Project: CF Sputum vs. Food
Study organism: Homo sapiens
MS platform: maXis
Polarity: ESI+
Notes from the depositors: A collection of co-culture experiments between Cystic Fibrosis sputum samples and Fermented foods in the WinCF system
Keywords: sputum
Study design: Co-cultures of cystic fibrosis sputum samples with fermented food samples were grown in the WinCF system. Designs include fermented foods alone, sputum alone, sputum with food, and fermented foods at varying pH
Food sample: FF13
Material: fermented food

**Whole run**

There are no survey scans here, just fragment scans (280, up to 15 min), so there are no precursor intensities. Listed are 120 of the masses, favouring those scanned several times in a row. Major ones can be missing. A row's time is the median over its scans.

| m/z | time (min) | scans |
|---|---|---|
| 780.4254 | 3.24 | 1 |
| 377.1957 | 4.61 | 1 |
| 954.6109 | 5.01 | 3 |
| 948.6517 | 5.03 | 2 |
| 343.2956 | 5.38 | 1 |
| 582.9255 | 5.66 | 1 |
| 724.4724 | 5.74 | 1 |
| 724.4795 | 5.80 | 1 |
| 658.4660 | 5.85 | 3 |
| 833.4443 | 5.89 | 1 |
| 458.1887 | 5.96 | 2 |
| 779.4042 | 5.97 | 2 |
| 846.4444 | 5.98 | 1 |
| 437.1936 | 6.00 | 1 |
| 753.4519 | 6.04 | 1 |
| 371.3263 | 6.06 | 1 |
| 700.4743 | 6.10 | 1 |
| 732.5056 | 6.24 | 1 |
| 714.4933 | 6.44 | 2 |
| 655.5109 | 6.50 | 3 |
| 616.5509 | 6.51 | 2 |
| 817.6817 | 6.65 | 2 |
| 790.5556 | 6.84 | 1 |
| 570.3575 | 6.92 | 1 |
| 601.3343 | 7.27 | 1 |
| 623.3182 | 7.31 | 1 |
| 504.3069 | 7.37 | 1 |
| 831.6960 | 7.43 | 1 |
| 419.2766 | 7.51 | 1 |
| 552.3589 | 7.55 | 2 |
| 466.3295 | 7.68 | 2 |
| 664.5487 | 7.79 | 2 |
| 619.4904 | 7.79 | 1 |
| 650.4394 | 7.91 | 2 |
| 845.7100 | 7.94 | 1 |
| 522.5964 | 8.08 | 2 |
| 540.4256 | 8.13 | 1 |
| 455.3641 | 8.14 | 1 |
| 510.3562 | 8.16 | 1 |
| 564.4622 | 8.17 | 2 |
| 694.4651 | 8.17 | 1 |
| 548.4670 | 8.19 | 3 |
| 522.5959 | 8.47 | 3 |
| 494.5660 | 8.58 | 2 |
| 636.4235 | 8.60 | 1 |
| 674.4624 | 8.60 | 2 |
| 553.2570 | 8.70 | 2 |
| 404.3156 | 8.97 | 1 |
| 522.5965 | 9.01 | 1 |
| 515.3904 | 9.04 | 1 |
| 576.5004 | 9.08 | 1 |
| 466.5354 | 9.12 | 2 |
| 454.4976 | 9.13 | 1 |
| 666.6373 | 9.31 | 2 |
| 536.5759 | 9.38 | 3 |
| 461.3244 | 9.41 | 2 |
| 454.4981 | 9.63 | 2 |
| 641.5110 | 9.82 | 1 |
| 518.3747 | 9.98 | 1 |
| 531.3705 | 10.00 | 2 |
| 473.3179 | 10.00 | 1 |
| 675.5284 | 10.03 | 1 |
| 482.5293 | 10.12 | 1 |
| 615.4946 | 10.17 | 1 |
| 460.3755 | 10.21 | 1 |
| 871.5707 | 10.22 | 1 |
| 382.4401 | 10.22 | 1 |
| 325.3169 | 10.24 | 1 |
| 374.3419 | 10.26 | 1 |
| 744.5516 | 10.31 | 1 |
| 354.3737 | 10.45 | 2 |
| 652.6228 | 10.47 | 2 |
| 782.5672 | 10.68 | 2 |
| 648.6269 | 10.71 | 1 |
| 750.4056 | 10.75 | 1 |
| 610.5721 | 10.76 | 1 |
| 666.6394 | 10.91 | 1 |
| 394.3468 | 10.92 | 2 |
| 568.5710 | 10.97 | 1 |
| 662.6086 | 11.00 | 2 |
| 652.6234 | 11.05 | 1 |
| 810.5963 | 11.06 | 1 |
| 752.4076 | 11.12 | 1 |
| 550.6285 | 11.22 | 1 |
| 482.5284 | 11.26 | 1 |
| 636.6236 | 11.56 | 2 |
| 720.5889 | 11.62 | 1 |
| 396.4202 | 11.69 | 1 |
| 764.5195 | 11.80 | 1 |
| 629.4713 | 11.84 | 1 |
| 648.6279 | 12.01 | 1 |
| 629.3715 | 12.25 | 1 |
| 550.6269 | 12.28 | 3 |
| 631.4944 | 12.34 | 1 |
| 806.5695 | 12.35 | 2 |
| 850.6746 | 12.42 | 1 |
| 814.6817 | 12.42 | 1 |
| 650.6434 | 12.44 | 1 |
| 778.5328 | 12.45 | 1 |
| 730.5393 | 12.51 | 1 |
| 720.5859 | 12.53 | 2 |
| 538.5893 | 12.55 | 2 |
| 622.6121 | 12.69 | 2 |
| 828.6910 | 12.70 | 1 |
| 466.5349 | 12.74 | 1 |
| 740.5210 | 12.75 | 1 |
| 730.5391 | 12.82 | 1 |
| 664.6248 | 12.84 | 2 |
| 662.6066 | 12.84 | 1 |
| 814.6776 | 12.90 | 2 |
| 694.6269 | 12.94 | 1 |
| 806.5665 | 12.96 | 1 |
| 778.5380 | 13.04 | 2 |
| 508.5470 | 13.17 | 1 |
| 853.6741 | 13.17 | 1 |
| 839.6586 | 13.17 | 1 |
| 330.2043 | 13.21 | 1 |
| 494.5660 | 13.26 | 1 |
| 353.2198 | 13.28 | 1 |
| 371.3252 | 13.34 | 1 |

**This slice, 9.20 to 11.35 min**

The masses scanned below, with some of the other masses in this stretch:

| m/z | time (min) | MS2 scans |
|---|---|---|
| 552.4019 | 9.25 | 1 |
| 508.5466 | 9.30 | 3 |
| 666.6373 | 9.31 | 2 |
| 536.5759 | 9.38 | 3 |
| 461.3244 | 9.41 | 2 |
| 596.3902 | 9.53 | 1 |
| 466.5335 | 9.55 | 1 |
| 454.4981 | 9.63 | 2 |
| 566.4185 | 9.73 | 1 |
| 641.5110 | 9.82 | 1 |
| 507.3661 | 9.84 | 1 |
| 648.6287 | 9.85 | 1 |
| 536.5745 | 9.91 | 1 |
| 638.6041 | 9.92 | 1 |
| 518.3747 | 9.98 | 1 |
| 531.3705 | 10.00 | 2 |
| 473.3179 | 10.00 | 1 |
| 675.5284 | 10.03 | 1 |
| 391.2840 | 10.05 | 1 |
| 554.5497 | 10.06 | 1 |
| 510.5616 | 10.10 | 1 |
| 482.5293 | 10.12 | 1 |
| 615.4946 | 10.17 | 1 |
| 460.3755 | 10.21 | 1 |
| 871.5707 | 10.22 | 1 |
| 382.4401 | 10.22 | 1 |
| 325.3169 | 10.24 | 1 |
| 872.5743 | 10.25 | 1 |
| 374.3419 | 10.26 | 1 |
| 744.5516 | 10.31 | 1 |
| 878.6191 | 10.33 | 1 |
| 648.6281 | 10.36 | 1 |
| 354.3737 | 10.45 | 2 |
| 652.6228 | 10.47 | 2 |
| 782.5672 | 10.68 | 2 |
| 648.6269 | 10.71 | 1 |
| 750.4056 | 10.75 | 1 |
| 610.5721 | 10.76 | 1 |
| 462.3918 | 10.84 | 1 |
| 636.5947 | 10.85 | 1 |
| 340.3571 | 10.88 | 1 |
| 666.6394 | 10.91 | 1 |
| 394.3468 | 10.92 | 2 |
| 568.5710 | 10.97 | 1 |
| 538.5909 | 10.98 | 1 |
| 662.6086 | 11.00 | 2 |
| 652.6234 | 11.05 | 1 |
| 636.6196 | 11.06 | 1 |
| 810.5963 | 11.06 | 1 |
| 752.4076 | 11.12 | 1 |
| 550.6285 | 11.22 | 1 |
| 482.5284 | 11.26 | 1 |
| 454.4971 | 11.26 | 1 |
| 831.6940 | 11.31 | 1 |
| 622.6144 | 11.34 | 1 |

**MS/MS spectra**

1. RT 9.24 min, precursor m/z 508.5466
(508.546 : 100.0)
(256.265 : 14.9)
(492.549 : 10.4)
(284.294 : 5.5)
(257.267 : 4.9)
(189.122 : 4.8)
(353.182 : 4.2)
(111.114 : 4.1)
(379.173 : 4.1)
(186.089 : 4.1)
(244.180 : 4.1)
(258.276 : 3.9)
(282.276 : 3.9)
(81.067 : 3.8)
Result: Ranked ion formulas (unconfirmed): C34H70NO+, score 0.26.

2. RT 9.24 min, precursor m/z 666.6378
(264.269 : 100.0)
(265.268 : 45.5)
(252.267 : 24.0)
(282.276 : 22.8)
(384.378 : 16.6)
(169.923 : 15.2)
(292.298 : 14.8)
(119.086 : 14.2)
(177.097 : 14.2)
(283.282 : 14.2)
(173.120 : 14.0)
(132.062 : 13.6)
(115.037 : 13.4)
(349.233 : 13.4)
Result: Probably Cer 42:1;O3, C42H83NO4, as [M+H]+.

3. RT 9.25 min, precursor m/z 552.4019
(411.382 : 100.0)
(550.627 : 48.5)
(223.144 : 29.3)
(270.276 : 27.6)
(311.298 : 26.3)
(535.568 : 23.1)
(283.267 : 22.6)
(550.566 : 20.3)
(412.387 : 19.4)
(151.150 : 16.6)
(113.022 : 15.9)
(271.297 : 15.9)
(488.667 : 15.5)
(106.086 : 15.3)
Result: LPE 23:0, C28H58NO7P, [M+H]+; lysophosphatidylethanolamine by its class-specific fragments. Branching and the place of the chain on the backbone are not determined.
Peak assignments: 106.086: C4H12NO2+; 411.382: C26H51O3+

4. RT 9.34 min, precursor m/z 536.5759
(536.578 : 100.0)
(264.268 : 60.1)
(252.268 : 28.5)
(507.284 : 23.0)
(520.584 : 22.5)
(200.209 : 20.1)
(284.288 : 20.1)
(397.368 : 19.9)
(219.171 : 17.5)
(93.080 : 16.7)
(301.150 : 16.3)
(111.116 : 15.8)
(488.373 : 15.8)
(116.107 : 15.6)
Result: Ion formula probably C36H74NO+. Much of the strong signal is not assigned to this ion.

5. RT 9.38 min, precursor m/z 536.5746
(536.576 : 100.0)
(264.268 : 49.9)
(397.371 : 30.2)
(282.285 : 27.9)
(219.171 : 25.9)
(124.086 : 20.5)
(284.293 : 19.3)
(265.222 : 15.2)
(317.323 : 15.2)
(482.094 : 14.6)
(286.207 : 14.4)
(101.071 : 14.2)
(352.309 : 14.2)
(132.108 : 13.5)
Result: Fragments with one fitting formula: 101.071 C4H9N2O+.

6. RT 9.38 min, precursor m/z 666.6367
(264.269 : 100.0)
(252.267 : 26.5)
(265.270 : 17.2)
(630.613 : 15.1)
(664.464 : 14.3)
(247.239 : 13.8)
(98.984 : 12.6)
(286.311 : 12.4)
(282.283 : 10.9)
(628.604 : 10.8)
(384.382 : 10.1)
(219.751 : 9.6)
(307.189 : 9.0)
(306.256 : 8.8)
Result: Ion formula probably C42H84NO4+. A better scan would help confirm this.

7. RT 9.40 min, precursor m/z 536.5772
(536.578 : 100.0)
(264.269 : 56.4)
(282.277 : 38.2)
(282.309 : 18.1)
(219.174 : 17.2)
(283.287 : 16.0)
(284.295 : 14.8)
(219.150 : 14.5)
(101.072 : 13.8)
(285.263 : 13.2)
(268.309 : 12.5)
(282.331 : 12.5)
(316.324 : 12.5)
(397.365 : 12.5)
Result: Ion formula probably C36H74NO+.

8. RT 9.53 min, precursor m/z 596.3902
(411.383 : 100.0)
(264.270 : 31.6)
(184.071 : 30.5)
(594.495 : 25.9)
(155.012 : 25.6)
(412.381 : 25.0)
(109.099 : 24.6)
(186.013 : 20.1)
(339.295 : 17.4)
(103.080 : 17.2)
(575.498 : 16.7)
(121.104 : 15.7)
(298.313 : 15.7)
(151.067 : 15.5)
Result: Ion formula probably C29H59NO9P+. A better scan would help confirm this.

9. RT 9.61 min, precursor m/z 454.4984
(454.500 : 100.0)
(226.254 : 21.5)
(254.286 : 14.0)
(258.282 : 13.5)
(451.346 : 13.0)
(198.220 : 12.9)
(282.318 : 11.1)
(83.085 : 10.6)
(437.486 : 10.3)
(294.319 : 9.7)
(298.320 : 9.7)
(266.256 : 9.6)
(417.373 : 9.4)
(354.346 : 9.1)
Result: Ion formula probably C30H64NO+.

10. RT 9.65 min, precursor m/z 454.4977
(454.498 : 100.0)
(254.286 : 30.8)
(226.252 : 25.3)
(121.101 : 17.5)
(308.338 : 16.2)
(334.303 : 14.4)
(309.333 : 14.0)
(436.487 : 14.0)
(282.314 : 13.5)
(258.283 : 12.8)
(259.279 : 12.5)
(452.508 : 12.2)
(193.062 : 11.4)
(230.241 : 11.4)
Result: Ion formula probably C30H64NO+.

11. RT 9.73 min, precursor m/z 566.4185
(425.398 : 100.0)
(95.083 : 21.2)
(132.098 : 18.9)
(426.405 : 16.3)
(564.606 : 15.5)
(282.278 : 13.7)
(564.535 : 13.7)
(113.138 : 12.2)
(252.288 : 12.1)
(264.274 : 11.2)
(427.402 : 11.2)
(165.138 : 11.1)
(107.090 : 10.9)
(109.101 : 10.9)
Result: Lipid: LPE 24:0 (C29H60NO7P, [M+H]+). Branching and the place of the chain on the backbone are not determined.
Peak assignments: 109.101: C8H13+; 425.398: C27H53O3+

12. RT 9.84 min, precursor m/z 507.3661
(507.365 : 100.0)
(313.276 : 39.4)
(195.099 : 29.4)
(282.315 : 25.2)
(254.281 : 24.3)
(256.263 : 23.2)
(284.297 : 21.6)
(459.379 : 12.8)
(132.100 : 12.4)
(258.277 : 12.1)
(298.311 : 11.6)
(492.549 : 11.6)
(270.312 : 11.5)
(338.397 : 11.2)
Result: Ion formula probably C28H52NaO6+. The call may need more than this one scan.

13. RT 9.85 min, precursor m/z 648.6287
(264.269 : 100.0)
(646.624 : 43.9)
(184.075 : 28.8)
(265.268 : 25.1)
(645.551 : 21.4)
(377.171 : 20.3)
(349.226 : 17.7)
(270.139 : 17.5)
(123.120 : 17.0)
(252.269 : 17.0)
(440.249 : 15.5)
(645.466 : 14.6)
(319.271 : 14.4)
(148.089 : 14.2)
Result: [M+H]+ of Cer 18:1;O2/24:1, C42H81NO3 (rule-based lipid annotation). Double-bond positions are not determined.
Peak assignments: 148.089: C10H12O+•; 252.269: C17H34N+; 264.269: C18H34N+

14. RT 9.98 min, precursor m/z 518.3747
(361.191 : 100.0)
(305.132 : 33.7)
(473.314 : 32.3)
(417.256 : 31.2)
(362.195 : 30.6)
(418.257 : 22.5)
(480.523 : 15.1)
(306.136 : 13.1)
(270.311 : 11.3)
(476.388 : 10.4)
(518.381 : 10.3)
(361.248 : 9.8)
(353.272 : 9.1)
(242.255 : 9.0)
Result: Not annotated.

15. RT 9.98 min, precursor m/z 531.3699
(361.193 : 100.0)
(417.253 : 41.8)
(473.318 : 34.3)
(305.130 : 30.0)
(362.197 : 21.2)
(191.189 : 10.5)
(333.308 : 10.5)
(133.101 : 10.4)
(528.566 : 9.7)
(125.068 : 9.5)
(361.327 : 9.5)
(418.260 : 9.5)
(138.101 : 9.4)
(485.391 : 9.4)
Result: Fragments with one fitting formula: 133.101 C10H13+.

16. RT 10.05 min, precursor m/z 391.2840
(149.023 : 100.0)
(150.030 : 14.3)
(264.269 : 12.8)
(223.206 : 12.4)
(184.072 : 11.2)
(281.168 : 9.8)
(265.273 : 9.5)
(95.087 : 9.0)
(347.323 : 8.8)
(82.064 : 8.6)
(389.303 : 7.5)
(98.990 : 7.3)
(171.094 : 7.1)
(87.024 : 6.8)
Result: Composition C24H39O4+; not identified further. (p = 0.97). Class: Benzene and substituted derivatives.
Peak assignments: 149.023: C8H5O3+; 223.206: C15H27O+

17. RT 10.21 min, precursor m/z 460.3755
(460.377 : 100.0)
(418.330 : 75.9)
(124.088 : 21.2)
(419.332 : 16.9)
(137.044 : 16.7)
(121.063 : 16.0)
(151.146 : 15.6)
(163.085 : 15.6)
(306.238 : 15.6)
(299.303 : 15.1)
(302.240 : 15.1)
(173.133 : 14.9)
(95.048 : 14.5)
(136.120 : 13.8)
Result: Precursor loses C3H6 to 418.330. Fragments with one fitting formula: 173.133 C13H17+.

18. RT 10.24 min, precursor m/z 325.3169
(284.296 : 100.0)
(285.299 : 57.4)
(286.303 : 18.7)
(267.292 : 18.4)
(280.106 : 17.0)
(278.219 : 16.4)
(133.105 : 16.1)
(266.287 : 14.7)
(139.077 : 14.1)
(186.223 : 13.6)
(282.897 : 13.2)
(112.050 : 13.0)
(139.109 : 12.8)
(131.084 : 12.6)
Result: Fragments with one fitting formula: 112.050 C4H6N3O+.

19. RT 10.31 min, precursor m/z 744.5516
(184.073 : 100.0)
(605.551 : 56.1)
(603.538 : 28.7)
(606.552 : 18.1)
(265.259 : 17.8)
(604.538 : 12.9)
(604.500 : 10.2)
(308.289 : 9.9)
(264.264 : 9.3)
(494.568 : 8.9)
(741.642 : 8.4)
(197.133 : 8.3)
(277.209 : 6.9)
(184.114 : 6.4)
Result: Ion formula probably C41H79NO8P+. (p = 0.81). Class: Glycerophospholipids.
Peak assignments: 197.133: C15H17+; 494.568: C34H72N+; 603.538: C39H71O4+; 604.500: C38H69O3P+•; 605.551: C39H73O4+

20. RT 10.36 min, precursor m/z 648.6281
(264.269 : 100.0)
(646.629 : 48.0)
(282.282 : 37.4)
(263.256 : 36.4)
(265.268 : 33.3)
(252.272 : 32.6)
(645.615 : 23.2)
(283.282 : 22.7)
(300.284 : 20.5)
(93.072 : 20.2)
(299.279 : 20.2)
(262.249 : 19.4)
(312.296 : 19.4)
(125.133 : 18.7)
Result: Ion C42H82NO3+, likely [M+H]+ of C42H81NO3; structure open. Much of the strong signal is not assigned to this ion.

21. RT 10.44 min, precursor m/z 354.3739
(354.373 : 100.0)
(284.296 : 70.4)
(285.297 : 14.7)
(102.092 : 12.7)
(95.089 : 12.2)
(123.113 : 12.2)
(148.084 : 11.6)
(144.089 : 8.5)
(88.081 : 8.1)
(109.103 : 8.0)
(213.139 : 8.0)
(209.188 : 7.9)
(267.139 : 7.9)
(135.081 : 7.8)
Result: Ion C23H48NO+, likely [M+H]+ of C23H47NO; structure open.

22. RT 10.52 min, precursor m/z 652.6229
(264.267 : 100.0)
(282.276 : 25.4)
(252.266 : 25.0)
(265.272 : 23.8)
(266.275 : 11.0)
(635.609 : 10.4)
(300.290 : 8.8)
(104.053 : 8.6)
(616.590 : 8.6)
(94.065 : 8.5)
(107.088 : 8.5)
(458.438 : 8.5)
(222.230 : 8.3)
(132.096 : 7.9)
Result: Ion formula probably C41H82NO4+.

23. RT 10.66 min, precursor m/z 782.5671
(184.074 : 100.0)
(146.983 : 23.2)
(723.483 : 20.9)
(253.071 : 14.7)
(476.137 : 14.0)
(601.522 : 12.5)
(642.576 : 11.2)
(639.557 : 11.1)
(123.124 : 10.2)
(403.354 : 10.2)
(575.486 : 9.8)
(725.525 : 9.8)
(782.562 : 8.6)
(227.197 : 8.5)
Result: Ion formula probably C42H82NNaO8P+. (p = 0.66). Class: Glycerophospholipids.
Peak assignments: 146.983: C2H5NaO4P+; 403.354: C25H48NaO2+; 601.522: C39H69O4+; 782.562: precursor

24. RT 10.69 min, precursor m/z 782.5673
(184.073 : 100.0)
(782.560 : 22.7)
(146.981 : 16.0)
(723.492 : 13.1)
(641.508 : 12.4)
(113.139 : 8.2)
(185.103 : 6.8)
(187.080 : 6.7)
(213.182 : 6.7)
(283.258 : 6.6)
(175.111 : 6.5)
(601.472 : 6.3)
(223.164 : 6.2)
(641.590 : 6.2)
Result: Ion C44H81NO8P+, likely [M+H]+ of C44H80NO8P; structure open. (p = 0.90). Class: Glycerophospholipids.
Peak assignments: 641.508: C41H70O3P+; 641.590: C43H77O3+

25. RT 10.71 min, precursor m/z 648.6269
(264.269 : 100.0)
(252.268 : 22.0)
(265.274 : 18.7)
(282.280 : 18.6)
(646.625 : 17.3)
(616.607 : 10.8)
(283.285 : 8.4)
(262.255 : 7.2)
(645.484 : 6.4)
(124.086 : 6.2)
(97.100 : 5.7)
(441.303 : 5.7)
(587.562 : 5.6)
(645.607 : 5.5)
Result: [M+H]+ of Cer 18:1;O2/24:1, C42H81NO3 (rule-based lipid annotation). Double-bond positions are not determined.
Peak assignments: 97.100: C7H13+; 252.268: C17H34N+; 264.269: C18H34N+; 282.280: C18H36NO+

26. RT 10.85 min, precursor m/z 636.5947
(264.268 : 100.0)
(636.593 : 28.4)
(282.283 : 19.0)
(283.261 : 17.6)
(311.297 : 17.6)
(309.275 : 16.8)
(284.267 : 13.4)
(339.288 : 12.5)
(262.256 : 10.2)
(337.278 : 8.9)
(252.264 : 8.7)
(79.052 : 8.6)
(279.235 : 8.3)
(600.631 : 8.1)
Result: Ranked ion formulas (unconfirmed): C40H78NO4+, score 0.17.

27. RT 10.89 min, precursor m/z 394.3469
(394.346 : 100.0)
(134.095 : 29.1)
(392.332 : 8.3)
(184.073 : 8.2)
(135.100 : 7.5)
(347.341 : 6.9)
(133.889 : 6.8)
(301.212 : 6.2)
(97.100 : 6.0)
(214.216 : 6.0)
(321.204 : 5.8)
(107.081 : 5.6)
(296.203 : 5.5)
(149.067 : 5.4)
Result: Fragments with one fitting formula: 107.081 C3H11N2O2+.

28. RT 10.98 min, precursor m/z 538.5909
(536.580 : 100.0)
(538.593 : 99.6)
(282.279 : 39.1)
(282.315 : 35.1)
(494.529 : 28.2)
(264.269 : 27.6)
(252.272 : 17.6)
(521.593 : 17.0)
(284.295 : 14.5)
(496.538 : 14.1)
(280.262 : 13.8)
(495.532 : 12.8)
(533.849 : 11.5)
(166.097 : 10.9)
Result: Ranked ion formulas (unconfirmed): C36H76NO+, score 0.59. Top candidate: [M+H]+ of C36H75NO. Under C36H76NO+: assigned product ions: 494.529 C33H68NO+, 284.295 C18H38NO+, 282.315 C19H40N+.

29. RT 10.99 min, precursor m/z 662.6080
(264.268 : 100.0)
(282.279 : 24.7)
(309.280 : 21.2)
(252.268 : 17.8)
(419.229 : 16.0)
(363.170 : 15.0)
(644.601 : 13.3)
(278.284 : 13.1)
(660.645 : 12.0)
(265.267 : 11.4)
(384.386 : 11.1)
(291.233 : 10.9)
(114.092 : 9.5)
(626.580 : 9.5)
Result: Composition C42H80NO4+; not identified further. (p = 0.95).
Peak assignments: 114.092: C6H12NO+; 252.268: C17H34N+; 264.268: C18H34N+; 278.284: C19H36N+; 282.279: C18H36NO+; 291.233: C19H31O2+; 309.280: C20H37O2+; 384.386: C24H50NO2+; 644.601: C42H78NO3+

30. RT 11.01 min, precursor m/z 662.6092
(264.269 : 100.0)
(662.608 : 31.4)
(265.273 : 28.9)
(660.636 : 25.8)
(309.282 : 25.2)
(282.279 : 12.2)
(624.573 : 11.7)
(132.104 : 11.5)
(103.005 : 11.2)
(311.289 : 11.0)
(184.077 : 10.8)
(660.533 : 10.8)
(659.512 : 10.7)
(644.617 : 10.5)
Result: Ion formula probably C42H80NO4+.

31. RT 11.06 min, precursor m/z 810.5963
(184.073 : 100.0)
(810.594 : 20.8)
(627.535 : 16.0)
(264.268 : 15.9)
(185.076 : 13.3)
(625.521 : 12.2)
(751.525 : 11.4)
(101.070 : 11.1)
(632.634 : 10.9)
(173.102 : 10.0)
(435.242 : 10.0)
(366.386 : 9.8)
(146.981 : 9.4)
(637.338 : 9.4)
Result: Precursor loses C3H9N to 751.525. Fragments with one fitting formula: 101.070 C4H9N2O+.

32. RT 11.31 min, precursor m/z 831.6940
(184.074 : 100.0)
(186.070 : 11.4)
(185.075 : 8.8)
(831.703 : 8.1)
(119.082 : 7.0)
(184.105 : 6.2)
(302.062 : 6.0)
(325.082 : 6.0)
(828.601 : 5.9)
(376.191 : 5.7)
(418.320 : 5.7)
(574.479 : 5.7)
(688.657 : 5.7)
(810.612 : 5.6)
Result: Tentatively the lipid SM 42:1;O3 (C47H95N2O7P, [M+H]+). (p = 0.57).
Peak assignments: 119.082: C4H11N2O2+; 831.703: precursor

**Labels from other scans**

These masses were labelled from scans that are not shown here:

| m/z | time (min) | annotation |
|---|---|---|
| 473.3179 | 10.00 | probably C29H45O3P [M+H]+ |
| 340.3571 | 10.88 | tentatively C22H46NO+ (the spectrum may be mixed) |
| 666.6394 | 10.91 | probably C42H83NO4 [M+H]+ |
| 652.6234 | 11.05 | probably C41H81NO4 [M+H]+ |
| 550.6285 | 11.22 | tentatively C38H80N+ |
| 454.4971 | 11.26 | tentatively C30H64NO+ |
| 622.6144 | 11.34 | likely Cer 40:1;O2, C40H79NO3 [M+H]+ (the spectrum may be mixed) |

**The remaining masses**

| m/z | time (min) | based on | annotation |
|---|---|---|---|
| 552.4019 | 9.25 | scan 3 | LPE 23:0, C28H58NO7P [M+H]+ |
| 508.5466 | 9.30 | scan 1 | unlabelled |
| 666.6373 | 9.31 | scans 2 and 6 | likely Cer 42:1;O3, C42H83NO4 [M+H]+ |
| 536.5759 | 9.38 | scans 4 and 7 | tentatively C36H74NO+ (the spectrum may be mixed) |
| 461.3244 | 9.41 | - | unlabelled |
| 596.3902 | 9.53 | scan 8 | tentatively C29H59NO9P+ |
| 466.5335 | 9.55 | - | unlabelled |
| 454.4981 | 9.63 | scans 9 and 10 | tentatively C30H64NO+ |
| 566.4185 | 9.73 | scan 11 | LPE 24:0, C29H60NO7P [M+H]+ |
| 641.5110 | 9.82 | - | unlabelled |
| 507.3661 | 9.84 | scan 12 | tentatively C28H52NaO6+ |
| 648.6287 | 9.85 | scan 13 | Cer 18:1;O2/24:1, C42H81NO3 [M+H]+ |
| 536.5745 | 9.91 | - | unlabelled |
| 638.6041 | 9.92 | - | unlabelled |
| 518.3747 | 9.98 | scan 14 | unlabelled |
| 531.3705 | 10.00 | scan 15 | unlabelled |
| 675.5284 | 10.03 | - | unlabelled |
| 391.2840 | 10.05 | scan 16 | C24H39O4+ |
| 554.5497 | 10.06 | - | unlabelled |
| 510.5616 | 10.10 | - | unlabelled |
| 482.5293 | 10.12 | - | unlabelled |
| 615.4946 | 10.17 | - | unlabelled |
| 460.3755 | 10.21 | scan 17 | unlabelled |
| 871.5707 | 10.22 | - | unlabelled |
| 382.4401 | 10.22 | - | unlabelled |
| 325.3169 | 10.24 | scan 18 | unlabelled |
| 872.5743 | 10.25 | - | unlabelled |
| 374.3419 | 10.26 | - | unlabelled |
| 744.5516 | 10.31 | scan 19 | tentatively C41H79NO8P+ |
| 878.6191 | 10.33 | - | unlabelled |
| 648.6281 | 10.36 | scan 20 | probably C42H81NO3 [M+H]+ (the spectrum may be mixed) |
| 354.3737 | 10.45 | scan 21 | probably C23H47NO [M+H]+ |
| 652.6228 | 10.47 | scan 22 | tentatively C41H82NO4+ |
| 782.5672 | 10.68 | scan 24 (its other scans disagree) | probably C44H80NO8P [M+H]+ |
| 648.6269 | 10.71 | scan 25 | Cer 18:1;O2/24:1, C42H81NO3 [M+H]+ |
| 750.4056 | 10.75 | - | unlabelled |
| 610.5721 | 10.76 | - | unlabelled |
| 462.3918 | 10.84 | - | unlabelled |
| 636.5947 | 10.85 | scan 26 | unlabelled |
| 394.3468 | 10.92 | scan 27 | unlabelled |
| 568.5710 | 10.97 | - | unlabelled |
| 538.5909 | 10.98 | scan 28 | unlabelled |
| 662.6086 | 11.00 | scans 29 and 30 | C42H80NO4+ |
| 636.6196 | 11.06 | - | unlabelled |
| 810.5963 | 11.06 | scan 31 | unlabelled |
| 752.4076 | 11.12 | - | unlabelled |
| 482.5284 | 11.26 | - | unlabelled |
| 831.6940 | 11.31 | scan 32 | tentatively SM 42:1;O3, C47H95N2O7P [M+H]+ |